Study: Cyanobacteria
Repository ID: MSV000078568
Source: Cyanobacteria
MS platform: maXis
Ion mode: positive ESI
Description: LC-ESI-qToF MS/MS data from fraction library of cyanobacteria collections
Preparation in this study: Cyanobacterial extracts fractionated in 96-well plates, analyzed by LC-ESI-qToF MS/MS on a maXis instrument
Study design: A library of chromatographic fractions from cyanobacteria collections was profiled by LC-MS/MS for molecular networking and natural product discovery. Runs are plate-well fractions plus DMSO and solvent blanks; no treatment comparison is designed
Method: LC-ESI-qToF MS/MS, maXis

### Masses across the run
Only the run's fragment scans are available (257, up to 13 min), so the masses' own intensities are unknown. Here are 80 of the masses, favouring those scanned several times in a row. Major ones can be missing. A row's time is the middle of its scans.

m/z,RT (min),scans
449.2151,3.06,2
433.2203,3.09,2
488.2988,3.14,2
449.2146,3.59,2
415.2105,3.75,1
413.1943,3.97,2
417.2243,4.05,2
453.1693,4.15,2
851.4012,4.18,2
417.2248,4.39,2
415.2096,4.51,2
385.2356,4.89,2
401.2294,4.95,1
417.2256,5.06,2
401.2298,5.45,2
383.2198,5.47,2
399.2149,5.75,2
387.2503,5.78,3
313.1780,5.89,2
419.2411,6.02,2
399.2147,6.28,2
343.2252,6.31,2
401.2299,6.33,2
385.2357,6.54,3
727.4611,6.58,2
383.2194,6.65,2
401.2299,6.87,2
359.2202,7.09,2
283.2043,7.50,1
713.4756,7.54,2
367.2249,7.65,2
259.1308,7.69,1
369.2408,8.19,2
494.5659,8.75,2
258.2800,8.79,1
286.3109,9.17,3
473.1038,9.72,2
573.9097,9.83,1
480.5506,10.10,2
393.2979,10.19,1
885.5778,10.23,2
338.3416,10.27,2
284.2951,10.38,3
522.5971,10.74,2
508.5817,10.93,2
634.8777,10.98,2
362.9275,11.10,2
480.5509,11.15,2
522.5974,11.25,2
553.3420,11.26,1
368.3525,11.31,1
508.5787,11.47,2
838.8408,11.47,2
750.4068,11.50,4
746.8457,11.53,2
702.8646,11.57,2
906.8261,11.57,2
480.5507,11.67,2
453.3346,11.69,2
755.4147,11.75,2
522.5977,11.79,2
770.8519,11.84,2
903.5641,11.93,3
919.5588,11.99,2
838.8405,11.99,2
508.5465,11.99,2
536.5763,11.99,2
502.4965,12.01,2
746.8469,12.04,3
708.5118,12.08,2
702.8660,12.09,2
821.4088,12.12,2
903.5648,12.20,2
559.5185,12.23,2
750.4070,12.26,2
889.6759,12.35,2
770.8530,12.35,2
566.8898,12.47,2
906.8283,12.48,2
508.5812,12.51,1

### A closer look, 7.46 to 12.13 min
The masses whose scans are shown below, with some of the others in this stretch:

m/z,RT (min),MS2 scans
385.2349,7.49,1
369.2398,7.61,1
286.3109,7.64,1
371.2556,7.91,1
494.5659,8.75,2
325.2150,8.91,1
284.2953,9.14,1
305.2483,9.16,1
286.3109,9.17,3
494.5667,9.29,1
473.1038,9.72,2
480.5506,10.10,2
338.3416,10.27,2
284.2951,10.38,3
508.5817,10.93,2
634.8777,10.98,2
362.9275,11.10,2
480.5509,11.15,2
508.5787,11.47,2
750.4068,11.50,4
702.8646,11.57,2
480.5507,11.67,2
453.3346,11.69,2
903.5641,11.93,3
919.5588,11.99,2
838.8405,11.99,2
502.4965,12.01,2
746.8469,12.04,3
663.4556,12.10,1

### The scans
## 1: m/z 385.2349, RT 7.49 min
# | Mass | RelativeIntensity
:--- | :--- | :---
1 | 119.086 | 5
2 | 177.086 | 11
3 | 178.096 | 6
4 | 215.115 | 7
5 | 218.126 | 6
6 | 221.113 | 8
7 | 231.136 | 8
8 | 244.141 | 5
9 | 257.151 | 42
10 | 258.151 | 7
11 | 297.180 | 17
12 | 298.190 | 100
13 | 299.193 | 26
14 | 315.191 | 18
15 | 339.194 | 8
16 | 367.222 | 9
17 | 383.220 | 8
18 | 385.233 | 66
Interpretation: Tentative composition C22H34NaO4+. A better scan would help confirm this. (p = 0.71)

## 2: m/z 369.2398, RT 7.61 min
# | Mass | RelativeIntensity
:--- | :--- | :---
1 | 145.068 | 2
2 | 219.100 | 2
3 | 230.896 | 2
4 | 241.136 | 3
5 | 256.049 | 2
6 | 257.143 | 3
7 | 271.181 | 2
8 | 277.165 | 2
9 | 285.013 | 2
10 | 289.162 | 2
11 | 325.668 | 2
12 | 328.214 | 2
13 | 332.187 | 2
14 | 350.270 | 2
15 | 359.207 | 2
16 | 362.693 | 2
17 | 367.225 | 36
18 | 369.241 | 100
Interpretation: Tentative composition C22H34NaO3+. A better scan would help confirm this.

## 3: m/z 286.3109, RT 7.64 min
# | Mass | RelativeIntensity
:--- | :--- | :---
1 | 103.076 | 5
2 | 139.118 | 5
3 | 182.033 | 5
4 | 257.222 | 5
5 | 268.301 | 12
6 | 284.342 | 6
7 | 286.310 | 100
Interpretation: Tentative composition C18H40NO+.

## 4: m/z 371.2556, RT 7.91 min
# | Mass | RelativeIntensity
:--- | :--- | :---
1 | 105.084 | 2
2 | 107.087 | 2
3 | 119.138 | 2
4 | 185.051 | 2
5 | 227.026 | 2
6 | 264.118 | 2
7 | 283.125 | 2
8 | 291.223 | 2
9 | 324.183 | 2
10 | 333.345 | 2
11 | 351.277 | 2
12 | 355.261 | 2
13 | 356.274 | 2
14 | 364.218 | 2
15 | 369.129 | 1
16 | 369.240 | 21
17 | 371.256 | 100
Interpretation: Tentative composition C24H35O3+. A better scan would help confirm this.

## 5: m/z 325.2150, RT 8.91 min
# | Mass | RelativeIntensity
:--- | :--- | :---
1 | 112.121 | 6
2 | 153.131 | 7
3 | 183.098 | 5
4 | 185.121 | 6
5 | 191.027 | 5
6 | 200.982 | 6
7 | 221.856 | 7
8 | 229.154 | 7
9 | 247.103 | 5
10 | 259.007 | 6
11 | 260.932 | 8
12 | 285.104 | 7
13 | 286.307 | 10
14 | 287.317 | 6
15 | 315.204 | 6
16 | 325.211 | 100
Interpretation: Tentative composition C20H30NaO2+. Another ion of the same compound would help confirm this.

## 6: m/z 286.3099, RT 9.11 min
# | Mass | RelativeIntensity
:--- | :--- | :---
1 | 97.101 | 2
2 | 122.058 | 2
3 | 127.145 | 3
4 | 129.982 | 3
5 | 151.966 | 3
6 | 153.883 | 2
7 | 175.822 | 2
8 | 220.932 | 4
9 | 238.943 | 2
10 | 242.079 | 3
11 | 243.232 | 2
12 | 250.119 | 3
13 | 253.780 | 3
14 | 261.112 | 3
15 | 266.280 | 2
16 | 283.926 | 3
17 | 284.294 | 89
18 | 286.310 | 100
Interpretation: Tentative composition C18H40NO+. A better scan would help confirm this.

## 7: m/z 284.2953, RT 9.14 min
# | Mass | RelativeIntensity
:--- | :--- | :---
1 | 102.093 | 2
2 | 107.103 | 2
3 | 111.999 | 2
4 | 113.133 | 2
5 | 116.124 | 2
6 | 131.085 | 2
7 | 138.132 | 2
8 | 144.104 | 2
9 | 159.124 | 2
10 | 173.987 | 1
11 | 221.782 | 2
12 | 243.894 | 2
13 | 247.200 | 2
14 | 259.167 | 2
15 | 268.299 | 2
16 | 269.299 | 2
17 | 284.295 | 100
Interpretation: Peaks explained: 113.133 C8H17+, 102.093 C5H12NO+. Ion formula C18H38NO+; adduct and structure open.

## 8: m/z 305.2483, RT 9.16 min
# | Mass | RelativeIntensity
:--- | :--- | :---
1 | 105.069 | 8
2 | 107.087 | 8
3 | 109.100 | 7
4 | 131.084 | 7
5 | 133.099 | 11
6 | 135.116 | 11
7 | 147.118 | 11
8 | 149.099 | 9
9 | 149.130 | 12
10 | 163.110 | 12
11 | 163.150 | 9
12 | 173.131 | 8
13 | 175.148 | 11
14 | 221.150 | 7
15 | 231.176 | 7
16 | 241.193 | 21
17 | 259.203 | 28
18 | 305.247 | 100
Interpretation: Fragment formulas: 259.203 C18H27O+, 241.193 C18H25+, 163.110 C11H15O+, 135.116 C10H15+. Ion formula C20H33O2+; adduct and structure open. (p = 0.97)

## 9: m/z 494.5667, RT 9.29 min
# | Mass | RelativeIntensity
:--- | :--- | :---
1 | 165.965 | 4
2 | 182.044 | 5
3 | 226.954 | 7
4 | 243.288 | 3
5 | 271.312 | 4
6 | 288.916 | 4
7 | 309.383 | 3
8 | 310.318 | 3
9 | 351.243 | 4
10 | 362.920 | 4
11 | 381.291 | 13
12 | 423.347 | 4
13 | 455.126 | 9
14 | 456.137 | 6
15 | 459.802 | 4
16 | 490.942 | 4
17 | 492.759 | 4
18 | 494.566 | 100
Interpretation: Tentative composition C34H72N+. A better scan would help confirm this.

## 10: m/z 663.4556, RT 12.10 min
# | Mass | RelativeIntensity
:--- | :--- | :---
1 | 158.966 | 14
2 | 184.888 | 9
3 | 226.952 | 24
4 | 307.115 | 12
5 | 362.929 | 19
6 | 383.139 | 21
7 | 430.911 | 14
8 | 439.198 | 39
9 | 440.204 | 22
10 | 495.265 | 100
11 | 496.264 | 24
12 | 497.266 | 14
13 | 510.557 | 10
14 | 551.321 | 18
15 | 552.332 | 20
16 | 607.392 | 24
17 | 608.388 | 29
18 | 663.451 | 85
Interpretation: Assigned ions: 607.392 C38H56O4P+, 495.265 C30H40O4P+, 439.198 C26H32O4P+, 383.139 C22H24O4P+. Ion formula C42H64O4P+; adduct and structure open. (p = 0.98).
Candidates for C42H63O4P [M+H]+, with the chance of each: Tris(2,4-di-tert-butylphenyl)phosphate, CC(C)(C)c1ccc(OP(=O)(Oc2ccc(C(C)(C)C)cc2C(C)(C)C)Oc2ccc(C(C)(C)C)cc2C(C)(C)C)c(C(C)(C)C)c1 0.26; other 0.74

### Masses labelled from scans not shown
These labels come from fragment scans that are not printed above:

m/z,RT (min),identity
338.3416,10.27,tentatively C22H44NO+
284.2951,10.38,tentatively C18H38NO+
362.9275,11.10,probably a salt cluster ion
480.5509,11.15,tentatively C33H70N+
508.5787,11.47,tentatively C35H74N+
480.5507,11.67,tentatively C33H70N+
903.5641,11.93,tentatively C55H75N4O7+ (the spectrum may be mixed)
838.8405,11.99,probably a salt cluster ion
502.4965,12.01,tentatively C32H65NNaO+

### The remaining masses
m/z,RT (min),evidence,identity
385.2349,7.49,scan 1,tentatively C22H34NaO4+
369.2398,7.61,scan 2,tentatively C22H34NaO3+
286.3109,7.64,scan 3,tentatively C18H40NO+
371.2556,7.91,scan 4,tentatively C24H35O3+
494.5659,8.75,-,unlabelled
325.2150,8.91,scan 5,tentatively C20H30NaO2+
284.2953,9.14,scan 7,probably C18H38NO+
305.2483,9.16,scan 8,C20H33O2+
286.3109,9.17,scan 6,tentatively C18H40NO+
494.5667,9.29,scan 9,tentatively C34H72N+
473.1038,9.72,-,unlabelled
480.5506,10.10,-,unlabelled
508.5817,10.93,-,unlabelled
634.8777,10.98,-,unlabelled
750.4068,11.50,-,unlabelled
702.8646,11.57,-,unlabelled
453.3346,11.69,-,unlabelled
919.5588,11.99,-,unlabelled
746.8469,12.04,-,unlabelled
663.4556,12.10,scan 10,C42H64O4P+